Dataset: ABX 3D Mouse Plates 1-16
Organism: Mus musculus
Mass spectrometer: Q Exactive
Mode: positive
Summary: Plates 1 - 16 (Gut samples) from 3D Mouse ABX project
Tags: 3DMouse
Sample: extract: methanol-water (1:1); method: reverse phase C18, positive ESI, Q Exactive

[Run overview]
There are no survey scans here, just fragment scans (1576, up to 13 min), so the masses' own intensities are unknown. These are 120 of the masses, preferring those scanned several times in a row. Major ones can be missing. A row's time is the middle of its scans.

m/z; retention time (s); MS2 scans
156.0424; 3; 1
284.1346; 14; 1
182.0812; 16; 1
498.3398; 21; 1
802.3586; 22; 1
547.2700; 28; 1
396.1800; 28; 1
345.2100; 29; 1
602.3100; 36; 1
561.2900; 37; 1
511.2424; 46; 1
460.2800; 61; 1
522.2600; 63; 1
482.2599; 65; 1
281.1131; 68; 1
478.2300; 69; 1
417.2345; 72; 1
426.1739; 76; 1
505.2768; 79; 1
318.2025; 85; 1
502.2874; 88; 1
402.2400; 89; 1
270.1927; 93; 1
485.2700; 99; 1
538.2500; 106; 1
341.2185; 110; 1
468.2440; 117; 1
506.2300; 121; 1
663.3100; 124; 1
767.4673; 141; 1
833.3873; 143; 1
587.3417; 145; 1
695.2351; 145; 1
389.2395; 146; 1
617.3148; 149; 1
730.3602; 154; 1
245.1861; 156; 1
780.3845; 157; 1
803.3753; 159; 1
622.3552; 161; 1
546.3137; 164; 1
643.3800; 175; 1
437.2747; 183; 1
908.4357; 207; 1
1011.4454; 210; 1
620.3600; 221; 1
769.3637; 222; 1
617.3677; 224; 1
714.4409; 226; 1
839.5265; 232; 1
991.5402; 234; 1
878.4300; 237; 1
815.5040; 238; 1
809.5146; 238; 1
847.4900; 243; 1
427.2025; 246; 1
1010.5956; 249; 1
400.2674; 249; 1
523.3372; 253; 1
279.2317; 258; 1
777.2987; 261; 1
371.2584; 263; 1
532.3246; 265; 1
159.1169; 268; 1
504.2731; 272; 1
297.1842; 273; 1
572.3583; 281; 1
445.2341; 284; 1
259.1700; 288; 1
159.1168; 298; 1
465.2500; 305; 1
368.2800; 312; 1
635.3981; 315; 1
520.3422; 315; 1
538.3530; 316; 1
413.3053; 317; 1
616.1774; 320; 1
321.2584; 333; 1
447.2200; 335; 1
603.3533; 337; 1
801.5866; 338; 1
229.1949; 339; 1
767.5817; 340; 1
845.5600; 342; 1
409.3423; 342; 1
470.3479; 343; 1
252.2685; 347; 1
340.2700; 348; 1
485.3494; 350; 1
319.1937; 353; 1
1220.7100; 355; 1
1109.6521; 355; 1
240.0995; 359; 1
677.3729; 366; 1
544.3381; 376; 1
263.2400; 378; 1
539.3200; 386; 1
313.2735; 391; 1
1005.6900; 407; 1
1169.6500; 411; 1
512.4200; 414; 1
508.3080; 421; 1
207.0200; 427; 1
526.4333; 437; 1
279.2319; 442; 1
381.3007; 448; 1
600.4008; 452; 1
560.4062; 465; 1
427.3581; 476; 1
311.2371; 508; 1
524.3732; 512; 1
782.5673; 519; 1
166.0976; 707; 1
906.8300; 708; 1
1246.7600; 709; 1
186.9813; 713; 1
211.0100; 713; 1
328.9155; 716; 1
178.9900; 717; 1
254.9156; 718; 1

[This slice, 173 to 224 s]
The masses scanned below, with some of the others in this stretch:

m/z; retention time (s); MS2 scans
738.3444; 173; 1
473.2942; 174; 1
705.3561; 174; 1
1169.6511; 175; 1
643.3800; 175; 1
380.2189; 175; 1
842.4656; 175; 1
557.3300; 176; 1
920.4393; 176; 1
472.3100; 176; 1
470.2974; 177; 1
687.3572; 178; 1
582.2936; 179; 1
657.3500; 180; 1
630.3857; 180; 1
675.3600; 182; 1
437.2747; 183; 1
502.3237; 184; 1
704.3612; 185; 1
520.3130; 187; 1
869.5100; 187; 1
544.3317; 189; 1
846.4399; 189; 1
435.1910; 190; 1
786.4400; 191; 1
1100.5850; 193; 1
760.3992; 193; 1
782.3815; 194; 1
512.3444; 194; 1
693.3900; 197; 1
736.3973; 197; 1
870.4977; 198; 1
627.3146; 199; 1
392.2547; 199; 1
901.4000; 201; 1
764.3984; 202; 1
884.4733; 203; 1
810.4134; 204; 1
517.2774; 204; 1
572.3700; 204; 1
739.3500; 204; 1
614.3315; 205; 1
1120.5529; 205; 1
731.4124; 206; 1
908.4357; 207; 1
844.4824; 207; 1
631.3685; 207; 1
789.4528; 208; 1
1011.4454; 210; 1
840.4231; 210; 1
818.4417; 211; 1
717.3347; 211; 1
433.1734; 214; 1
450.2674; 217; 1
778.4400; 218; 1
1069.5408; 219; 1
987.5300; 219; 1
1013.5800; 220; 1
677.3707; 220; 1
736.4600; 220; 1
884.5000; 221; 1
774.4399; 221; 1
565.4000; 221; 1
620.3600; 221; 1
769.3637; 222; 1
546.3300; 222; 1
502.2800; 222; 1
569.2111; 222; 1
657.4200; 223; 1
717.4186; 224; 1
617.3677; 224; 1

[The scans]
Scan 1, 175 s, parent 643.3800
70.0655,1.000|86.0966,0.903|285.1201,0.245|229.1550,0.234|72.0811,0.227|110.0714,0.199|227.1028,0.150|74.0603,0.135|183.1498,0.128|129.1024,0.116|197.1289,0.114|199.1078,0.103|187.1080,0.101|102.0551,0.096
Low-mass fragments fit 129.1024 C6H13N2O+, 110.0714 C5H8N3+, 102.0551 C4H8NO2+, 86.0966 C5H12N+, 74.0603 C3H8NO+, 72.0811 C4H10N+, 70.0655 C4H8N+. Commonly read as 110.0714 (histidine immonium), 86.0966 (leucine or isoleucine immonium), 70.0655 (proline immonium), though other structures fit. Ranked ion formulas (unconfirmed): C32H55N2O11+, score 0.35. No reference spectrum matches.

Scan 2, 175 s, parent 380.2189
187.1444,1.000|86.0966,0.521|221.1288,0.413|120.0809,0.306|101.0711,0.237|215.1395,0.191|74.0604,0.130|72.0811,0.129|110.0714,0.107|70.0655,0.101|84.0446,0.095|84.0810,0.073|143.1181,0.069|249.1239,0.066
Likely formula C19H29N3O5 ([M+H]+, ion C19H30N3O5+). Class: Polypeptides.
Structure candidates for C19H29N3O5 [M+H]+, most likely first:
  0.16 Thr-Phe-Ile, CCC(C)C(NC(=O)C(Cc1ccccc1)NC(=O)C(N)C(C)O)C(=O)O
  0.05 Thr-Phe-Leu, CC(C)CC(NC(=O)C(Cc1ccccc1)NC(=O)C(N)C(C)O)C(=O)O
  0.79 none of these
Annotated peaks:
  m/z 249.1239 C13H17N2O3+ (C6H13NO2 lost)
  m/z 221.1288 C12H17N2O2+ (C7H13NO3 lost)
  m/z 215.1395 C10H19N2O3+ (C9H11NO2 lost)
  m/z 187.1444 C9H19N2O2+ (C10H11NO3 lost)
  m/z 143.1181 C7H15N2O+
  m/z 120.0809 C8H10N+
  m/z 110.0714 C5H8N3+
  m/z 101.0711 C4H9N2O+
  m/z 86.0966 C5H12N+
  m/z 84.0810 C5H10N+
  m/z 84.0446 C4H6NO+
  m/z 74.0604 C3H8NO+
  m/z 72.0811 C4H10N+
  m/z 70.0655 C4H8N+

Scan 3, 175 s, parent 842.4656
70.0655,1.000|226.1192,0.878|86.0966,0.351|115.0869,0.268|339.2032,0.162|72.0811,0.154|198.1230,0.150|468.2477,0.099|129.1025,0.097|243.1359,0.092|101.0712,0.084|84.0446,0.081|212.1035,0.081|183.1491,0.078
Best ion formula, uncertain: C37H64N9O13+. A better scan would help confirm this.
Structure candidates for C37H63N9O13 [M+H]+, most likely first:
  0.28 CC(C)CC(N)C(=O)NC(CCC(=O)O)C(=O)NC(CC(=O)O)C(=O)NCC(=O)N1CCCC1C(=O)NC(CCCCN)C(=O)NC(C)C(=O)NC(CC(C)C)C(=O)O
  0.72 none of these
Annotated peaks:
  m/z 243.1359 C12H15N6+
  m/z 226.1192 C10H16N3O3+
  m/z 212.1035 C9H14N3O3+
  m/z 183.1491 C10H19N2O+
  m/z 129.1025 C6H13N2O+
  m/z 115.0869 C5H11N2O+
  m/z 101.0712 C4H9N2O+
  m/z 86.0966 C5H12N+
  m/z 84.0446 C4H6NO+
  m/z 72.0811 C4H10N+
  m/z 70.0655 C4H8N+

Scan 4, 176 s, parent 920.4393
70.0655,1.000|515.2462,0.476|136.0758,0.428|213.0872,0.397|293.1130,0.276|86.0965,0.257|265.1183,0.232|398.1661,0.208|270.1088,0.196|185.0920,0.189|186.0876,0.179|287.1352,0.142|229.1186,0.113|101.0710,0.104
Likely formula C41H61N9O15 ([M+H]+, ion C41H62N9O15+). Class: Polypeptides.
Annotated peaks:
  m/z 293.1130 C14H17N2O5+
  m/z 270.1088 C11H16N3O5+
  m/z 265.1183 C13H17N2O4+
  m/z 229.1186 C10H17N2O4+
  m/z 213.0872 C9H13N2O4+
  m/z 186.0876 C7H12N3O3+
  m/z 185.0920 C8H13N2O3+
  m/z 136.0758 C8H10NO+
  m/z 101.0710 C4H9N2O+
  m/z 86.0965 C5H12N+
  m/z 70.0655 C4H8N+

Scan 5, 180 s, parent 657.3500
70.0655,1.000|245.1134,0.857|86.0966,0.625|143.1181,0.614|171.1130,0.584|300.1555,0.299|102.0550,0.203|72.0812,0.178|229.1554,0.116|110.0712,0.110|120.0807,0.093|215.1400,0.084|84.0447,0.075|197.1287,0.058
Low-mass fragments fit 171.1130 C8H15N2O2+, 143.1181 C7H15N2O+, 120.0807 C8H10N+, 110.0712 C5H8N3+, 102.0550 C4H8NO2+, 86.0966 C5H12N+, 84.0447 C4H6NO+, 72.0812 C4H10N+, 70.0655 C4H8N+. Commonly read as 86.0966 (leucine or isoleucine immonium), 70.0655 (proline immonium), though other structures fit. Ranked ion formulas (unconfirmed): C34H49N4O9+, score 0.13. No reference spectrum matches.

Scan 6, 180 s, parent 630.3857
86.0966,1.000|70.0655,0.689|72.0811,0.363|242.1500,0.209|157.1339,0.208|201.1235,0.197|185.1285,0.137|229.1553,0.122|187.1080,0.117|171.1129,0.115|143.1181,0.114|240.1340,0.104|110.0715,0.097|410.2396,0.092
Low-mass fragments fit 171.1129 C8H15N2O2+, 157.1339 C8H17N2O+, 143.1181 C7H15N2O+, 110.0715 C5H8N3+, 86.0966 C5H12N+, 72.0811 C4H10N+, 70.0655 C4H8N+. Commonly read as 86.0966 (leucine or isoleucine immonium), 70.0655 (proline immonium), though other structures fit. Ranked ion formulas (unconfirmed): C33H52N5O7+, score 0.16. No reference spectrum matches.

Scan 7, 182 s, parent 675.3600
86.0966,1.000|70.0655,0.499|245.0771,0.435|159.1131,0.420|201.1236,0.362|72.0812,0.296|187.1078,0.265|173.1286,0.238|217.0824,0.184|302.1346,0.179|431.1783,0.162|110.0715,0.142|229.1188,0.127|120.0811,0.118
Low-mass fragments fit 173.1286 C8H17N2O2+, 159.1131 C7H15N2O2+, 120.0811 C8H10N+, 110.0715 C5H8N3+, 86.0966 C5H12N+, 72.0812 C4H10N+, 70.0655 C4H8N+. Commonly read as 86.0966 (leucine or isoleucine immonium), 70.0655 (proline immonium), though other structures fit. Ranked ion formulas (unconfirmed): C34H51N4O10+, score 0.13. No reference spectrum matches.

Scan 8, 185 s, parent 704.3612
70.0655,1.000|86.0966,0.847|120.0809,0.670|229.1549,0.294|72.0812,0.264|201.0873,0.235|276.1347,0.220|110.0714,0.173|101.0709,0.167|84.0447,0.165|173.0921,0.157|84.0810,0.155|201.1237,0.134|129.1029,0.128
Composition C33H50N7O10+; not identified further. Class: Polypeptides. A better scan would help confirm this.
Annotated peaks:
  m/z 276.1347 C14H18N3O3+
  m/z 229.1549 C11H21N2O3+
  m/z 201.1237 C9H17N2O3+
  m/z 201.0873 C8H13N2O4+
  m/z 173.0921 C7H13N2O3+
  m/z 129.1029 C6H13N2O+
  m/z 120.0809 C8H10N+
  m/z 110.0714 C5H8N3+
  m/z 101.0709 C4H9N2O+
  m/z 86.0966 C5H12N+
  m/z 84.0810 C5H10N+
  m/z 84.0447 C4H6NO+
  m/z 72.0812 C4H10N+
  m/z 70.0655 C4H8N+

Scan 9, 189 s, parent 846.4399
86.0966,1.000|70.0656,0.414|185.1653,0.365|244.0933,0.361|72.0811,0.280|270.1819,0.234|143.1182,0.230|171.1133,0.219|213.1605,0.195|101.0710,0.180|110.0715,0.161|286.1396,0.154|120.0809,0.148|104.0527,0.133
Low-mass fragments fit 171.1133 C8H15N2O2+, 143.1182 C7H15N2O+, 120.0809 C8H10N+, 110.0715 C5H8N3+, 101.0710 C4H9N2O+, 86.0966 C5H12N+, 72.0811 C4H10N+, 70.0656 C4H8N+. Commonly read as 110.0715 (histidine immonium), 86.0966 (leucine or isoleucine immonium), 70.0656 (proline immonium), though other structures fit. Formula: undetermined. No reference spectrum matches.

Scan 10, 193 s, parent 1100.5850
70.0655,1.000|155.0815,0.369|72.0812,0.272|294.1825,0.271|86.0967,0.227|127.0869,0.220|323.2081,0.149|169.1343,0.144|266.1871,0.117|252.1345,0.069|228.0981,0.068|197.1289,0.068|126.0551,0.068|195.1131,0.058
Low-mass fragments fit 169.1343 C9H17N2O+, 155.0815 C7H11N2O2+, 127.0869 C6H11N2O+, 126.0551 C6H8NO2+, 86.0967 C5H12N+, 72.0812 C4H10N+, 70.0655 C4H8N+. Commonly read as 86.0967 (leucine or isoleucine immonium), 70.0655 (proline immonium), though other structures fit. Formula: undetermined. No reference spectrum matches.

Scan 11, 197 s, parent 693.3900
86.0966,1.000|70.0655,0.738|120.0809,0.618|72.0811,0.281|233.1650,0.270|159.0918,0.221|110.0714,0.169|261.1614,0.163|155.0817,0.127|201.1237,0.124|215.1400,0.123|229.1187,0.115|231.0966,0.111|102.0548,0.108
Low-mass fragments fit 159.0918 C10H11N2+, 155.0817 C7H11N2O2+, 120.0809 C8H10N+, 110.0714 C5H8N3+, 102.0548 C4H8NO2+, 86.0966 C5H12N+, 72.0811 C4H10N+, 70.0655 C4H8N+. Commonly read as 159.0918 (tryptophan immonium), 120.0809 (phenylalanine immonium), 110.0714 (histidine immonium), though other structures fit. Formula: undetermined. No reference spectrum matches.

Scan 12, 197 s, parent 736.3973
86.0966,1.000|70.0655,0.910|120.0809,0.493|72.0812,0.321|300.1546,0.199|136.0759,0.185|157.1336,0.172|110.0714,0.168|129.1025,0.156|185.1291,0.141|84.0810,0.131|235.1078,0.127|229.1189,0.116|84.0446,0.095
Low-mass fragments fit 157.1336 C8H17N2O+, 136.0759 C8H10NO+, 129.1025 C6H13N2O+, 120.0809 C8H10N+, 110.0714 C5H8N3+, 86.0966 C5H12N+, 84.0810 C5H10N+, 84.0446 C4H6NO+, 72.0812 C4H10N+, 70.0655 C4H8N+. Commonly read as 136.0759 (tyrosine immonium), 120.0809 (phenylalanine immonium), 110.0714 (histidine immonium), though other structures fit. Formula: undetermined. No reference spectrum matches.

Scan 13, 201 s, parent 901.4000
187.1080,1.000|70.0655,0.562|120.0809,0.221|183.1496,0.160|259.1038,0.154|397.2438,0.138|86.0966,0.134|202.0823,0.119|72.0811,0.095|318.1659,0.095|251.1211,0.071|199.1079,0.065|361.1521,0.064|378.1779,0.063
Low-mass fragments fit 120.0809 C8H10N+, 86.0966 C5H12N+, 72.0811 C4H10N+, 70.0655 C4H8N+. Commonly read as 120.0809 (phenylalanine immonium), 70.0655 (proline immonium), though other structures fit. Formula: undetermined. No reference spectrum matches.

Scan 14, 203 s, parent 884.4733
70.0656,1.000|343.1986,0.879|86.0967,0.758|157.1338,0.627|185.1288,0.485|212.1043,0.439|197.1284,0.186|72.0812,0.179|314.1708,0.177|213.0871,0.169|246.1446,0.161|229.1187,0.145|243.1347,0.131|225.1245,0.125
Likely formula C39H65N9O14 ([M+H]+, ion C39H66N9O14+).
Annotated peaks:
  m/z 314.1708 C14H24N3O5+
  m/z 246.1446 C10H20N3O4+
  m/z 229.1187 C10H17N2O4+
  m/z 225.1245 C11H17N2O3+
  m/z 213.0871 C9H13N2O4+
  m/z 212.1043 C11H16O4+•
  m/z 197.1284 C10H17N2O2+
  m/z 185.1288 C9H17N2O2+
  m/z 157.1338 C8H17N2O+
  m/z 86.0967 C5H12N+
  m/z 72.0812 C4H10N+
  m/z 70.0656 C4H8N+

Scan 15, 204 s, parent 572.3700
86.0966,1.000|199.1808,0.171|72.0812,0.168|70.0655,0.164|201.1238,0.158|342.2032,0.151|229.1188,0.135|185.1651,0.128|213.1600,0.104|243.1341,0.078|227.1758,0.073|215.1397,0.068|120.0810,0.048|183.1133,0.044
Best ion formula, uncertain: C30H55NO7P+. This spectrum alone may not be enough to confirm it.
Annotated peaks:
  m/z 342.2032 C14H33NO6P+
  m/z 120.0810 C8H10N+
  m/z 86.0966 C5H12N+
  m/z 72.0812 C4H10N+
  m/z 70.0655 C4H8N+

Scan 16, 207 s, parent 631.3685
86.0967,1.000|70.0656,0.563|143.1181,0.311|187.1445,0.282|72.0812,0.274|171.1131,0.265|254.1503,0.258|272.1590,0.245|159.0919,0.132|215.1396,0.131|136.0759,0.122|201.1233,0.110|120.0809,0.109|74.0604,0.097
Best ion formula, uncertain: C28H51N6O10+.
Annotated peaks:
  m/z 272.1590 C10H20N6O3+•
  m/z 254.1503 C12H20N3O3+
  m/z 215.1396 C10H19N2O3+
  m/z 201.1233 C9H17N2O3+
  m/z 187.1445 C9H19N2O2+
  m/z 171.1131 C8H15N2O2+
  m/z 159.0919 C10H11N2+
  m/z 143.1181 C7H15N2O+
  m/z 136.0759 C8H10NO+
  m/z 120.0809 C8H10N+
  m/z 86.0967 C5H12N+
  m/z 74.0604 C3H8NO+
  m/z 72.0812 C4H10N+
  m/z 70.0656 C4H8N+

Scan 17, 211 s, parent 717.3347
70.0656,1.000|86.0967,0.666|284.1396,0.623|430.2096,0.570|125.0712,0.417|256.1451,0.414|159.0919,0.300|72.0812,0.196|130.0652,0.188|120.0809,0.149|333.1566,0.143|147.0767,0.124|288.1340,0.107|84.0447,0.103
Likely formula C36H44N8O8 ([M+H]+, ion C36H45N8O8+). Class: Polypeptides.
Structure candidates for C36H44N8O8 [M+H]+, most likely first:
  0.16 CC(O)C(N)C(=O)NC(Cc1c[nH]c2ccccc12)C(=O)N1CCCC1C(=O)NC(Cc1c[nH]c2ccccc12)C(=O)NC(CCC(N)=O)C(=O)O (in silico)
  0.84 none of these
Annotated peaks:
  m/z 430.2096 C21H28N5O5+
  m/z 288.1340 C15H18N3O3+
  m/z 284.1396 C16H18N3O2+
  m/z 256.1451 C15H18N3O+
  m/z 159.0919 C10H11N2+
  m/z 147.0767 C5H11N2O3+
  m/z 130.0652 C9H8N+
  m/z 125.0712 C6H9N2O+
  m/z 120.0809 C8H10N+
  m/z 86.0967 C5H12N+
  m/z 84.0447 C4H6NO+
  m/z 72.0812 C4H10N+
  m/z 70.0656 C4H8N+

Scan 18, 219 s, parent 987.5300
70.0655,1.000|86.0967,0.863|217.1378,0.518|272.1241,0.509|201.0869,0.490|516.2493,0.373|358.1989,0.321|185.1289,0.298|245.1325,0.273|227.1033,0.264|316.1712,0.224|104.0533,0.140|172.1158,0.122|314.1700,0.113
Low-mass fragments fit 86.0967 C5H12N+, 70.0655 C4H8N+. Commonly read as 86.0967 (leucine or isoleucine immonium), 70.0655 (proline immonium), though other structures fit. Formula: undetermined. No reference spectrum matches.

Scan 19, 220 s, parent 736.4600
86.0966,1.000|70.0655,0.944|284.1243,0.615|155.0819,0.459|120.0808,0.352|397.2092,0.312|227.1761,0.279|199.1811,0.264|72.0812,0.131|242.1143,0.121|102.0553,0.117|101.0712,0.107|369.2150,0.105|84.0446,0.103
Best ion formula, uncertain: C36H62N7O9+. Another ion of the same compound would help confirm this.
Annotated peaks:
  m/z 397.2092 C18H29N4O6+
  m/z 284.1243 C12H18N3O5+
  m/z 227.1761 C12H23N2O2+
  m/z 199.1811 C11H23N2O+
  m/z 155.0819 C7H11N2O2+
  m/z 120.0808 C8H10N+
  m/z 102.0553 C4H8NO2+
  m/z 101.0712 C4H9N2O+
  m/z 86.0966 C5H12N+
  m/z 84.0446 C4H6NO+
  m/z 72.0812 C4H10N+
  m/z 70.0655 C4H8N+

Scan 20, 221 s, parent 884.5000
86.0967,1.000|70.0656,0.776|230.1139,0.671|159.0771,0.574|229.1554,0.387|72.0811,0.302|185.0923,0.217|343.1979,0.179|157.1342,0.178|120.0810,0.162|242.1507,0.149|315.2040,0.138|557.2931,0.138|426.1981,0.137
Low-mass fragments fit 159.0771 C6H11N2O3+, 157.1342 C8H17N2O+, 120.0810 C8H10N+, 86.0967 C5H12N+, 72.0811 C4H10N+, 70.0656 C4H8N+. Commonly read as 120.0810 (phenylalanine immonium), 86.0967 (leucine or isoleucine immonium), 70.0656 (proline immonium), though other structures fit. Formula: undetermined. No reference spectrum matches.

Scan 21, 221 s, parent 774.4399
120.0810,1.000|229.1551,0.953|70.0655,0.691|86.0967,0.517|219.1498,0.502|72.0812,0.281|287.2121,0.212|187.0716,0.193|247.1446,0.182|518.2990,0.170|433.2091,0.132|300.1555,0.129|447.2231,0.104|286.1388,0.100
Likely formula C38H59N7O10 ([M+H]+, ion C38H60N7O10+).
Annotated peaks:
  m/z 518.2990 C26H40N5O6+
  m/z 300.1555 C13H22N3O5+
  m/z 287.2121 C18H27N2O+
  m/z 286.1388 C10H18N6O4+•
  m/z 247.1446 C14H19N2O2+
  m/z 229.1551 C11H21N2O3+
  m/z 219.1498 C13H19N2O+
  m/z 187.0716 C7H11N2O4+
  m/z 120.0810 C8H10N+
  m/z 86.0967 C5H12N+
  m/z 72.0812 C4H10N+
  m/z 70.0655 C4H8N+

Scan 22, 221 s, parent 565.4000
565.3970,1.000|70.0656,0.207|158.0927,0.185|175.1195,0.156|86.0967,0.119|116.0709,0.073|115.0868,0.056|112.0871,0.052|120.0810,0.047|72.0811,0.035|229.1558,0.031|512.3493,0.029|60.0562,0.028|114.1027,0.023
Low-mass fragments fit 158.0927 C6H12N3O2+, 120.0810 C8H10N+, 116.0709 C5H10NO2+, 115.0868 C5H11N2O+, 114.1027 C5H12N3+, 112.0871 C5H10N3+, 86.0967 C5H12N+, 72.0811 C4H10N+, 70.0656 C4H8N+. Commonly read as 120.0810 (phenylalanine immonium), 86.0967 (leucine or isoleucine immonium), 70.0656 (proline immonium), though other structures fit. Formula: undetermined. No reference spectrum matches.

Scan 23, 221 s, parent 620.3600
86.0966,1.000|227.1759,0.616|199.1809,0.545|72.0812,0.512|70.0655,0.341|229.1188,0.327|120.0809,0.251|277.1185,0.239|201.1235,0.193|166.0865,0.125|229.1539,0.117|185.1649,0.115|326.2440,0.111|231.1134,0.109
Low-mass fragments fit 120.0809 C8H10N+, 86.0966 C5H12N+, 72.0812 C4H10N+, 70.0655 C4H8N+. Commonly read as 120.0809 (phenylalanine immonium), 86.0966 (leucine or isoleucine immonium), 70.0655 (proline immonium), though other structures fit. Formula: undetermined. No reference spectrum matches.

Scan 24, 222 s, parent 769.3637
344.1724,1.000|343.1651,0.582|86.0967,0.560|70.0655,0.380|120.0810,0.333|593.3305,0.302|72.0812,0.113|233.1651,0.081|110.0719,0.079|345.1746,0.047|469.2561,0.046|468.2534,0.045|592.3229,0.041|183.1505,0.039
Best ion formula, uncertain: C38H50N8NaO8+. Another ion of the same compound would help confirm this.
Annotated peaks:
  m/z 344.1724 C17H22N5O3+
  m/z 233.1651 C14H21N2O+
  m/z 120.0810 C8H10N+
  m/z 110.0719 C5H8N3+
  m/z 86.0967 C5H12N+
  m/z 72.0812 C4H10N+
  m/z 70.0655 C4H8N+

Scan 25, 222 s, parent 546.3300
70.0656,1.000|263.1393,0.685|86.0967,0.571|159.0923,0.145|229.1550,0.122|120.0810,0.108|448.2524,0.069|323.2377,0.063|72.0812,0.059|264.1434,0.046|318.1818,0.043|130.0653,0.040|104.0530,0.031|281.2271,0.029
Likely formula C28H43N5O6 ([M+H]+, ion C28H44N5O6+). Class: Polypeptides.
Annotated peaks:
  m/z 323.2377 C23H31O+
  m/z 318.1818 C17H24N3O3+
  m/z 263.1393 C14H19N2O3+
  m/z 229.1550 C11H21N2O3+
  m/z 159.0923 C10H11N2+
  m/z 120.0810 C8H10N+
  m/z 86.0967 C5H12N+
  m/z 72.0812 C4H10N+
  m/z 70.0656 C4H8N+

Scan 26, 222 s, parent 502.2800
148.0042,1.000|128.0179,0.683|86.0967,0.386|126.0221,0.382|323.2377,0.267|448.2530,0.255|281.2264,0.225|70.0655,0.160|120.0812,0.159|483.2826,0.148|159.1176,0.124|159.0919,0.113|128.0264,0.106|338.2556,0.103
Best ion formula, uncertain: C28H40NO7+. This spectrum alone may not be enough to confirm it.

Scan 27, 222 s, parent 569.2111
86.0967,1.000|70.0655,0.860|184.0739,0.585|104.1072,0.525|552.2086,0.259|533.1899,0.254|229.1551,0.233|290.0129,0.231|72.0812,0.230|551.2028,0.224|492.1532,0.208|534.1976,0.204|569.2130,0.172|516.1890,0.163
Mass differences fit 2 H2O to 533.1899. Low-mass fragments fit 104.1072 C5H14NO+, 86.0967 C5H12N+, 72.0812 C4H10N+, 70.0655 C4H8N+. Commonly read as 104.1072 (choline), 70.0655 (proline immonium), though other structures fit. Formula: undetermined. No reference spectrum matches.

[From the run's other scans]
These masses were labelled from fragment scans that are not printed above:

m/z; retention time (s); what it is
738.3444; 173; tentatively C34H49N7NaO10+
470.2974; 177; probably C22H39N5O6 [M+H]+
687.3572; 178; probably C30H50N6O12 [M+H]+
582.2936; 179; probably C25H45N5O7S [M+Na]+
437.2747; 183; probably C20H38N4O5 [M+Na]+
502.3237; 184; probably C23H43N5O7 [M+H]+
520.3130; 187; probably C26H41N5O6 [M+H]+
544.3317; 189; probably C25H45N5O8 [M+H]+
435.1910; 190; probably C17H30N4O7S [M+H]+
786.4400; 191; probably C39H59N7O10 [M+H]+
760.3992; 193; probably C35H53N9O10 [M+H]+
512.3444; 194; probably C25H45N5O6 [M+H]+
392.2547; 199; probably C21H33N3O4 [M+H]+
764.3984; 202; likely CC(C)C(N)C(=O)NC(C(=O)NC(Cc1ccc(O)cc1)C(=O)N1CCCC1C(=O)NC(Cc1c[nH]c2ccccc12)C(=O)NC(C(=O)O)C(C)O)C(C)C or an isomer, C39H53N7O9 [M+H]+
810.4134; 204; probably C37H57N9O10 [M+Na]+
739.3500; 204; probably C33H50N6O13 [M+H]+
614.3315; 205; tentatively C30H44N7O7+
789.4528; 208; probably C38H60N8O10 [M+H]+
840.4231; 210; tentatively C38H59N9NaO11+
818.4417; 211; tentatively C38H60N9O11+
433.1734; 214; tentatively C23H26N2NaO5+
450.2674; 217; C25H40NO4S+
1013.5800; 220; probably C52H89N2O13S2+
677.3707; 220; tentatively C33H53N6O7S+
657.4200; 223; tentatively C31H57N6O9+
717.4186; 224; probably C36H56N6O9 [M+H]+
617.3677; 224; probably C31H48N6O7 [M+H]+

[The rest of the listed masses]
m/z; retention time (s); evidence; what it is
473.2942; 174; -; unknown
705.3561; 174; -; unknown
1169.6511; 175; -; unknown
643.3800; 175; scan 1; unknown
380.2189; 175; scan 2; probably C19H29N3O5 [M+H]+
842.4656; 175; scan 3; tentatively C37H64N9O13+
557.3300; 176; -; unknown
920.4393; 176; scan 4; probably C41H61N9O15 [M+H]+
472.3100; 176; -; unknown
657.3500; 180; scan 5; unknown
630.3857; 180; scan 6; unknown
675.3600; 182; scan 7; unknown
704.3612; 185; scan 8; probably C33H50N7O10+
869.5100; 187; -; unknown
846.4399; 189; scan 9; unknown
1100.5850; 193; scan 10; unknown
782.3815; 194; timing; probably [M+Na]+ of the molecule that gives 760.3992 (C35H53N9O10)
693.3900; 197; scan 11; unknown
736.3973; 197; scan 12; unknown
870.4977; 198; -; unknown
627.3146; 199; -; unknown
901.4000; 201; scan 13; unknown
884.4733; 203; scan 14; probably C39H65N9O14 [M+H]+
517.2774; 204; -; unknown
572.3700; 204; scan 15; tentatively C30H55NO7P+
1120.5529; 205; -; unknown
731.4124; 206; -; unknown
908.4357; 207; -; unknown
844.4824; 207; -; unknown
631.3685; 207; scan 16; tentatively C28H51N6O10+
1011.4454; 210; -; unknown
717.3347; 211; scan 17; probably C36H44N8O8 [M+H]+
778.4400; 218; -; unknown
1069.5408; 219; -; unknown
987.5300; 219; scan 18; unknown
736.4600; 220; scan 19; tentatively C36H62N7O9+
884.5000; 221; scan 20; unknown
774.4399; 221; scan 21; probably C38H59N7O10 [M+H]+
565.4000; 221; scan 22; unknown
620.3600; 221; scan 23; unknown
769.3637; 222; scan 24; tentatively C38H50N8NaO8+
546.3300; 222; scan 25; probably C28H43N5O6 [M+H]+
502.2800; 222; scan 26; tentatively C28H40NO7+
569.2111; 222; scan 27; unknown

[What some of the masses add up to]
- At 193 s, 2 masses probably come from one molecule, C35H53N9O10: 760.3992 [M+H]+ and 782.3815 [M+Na]+.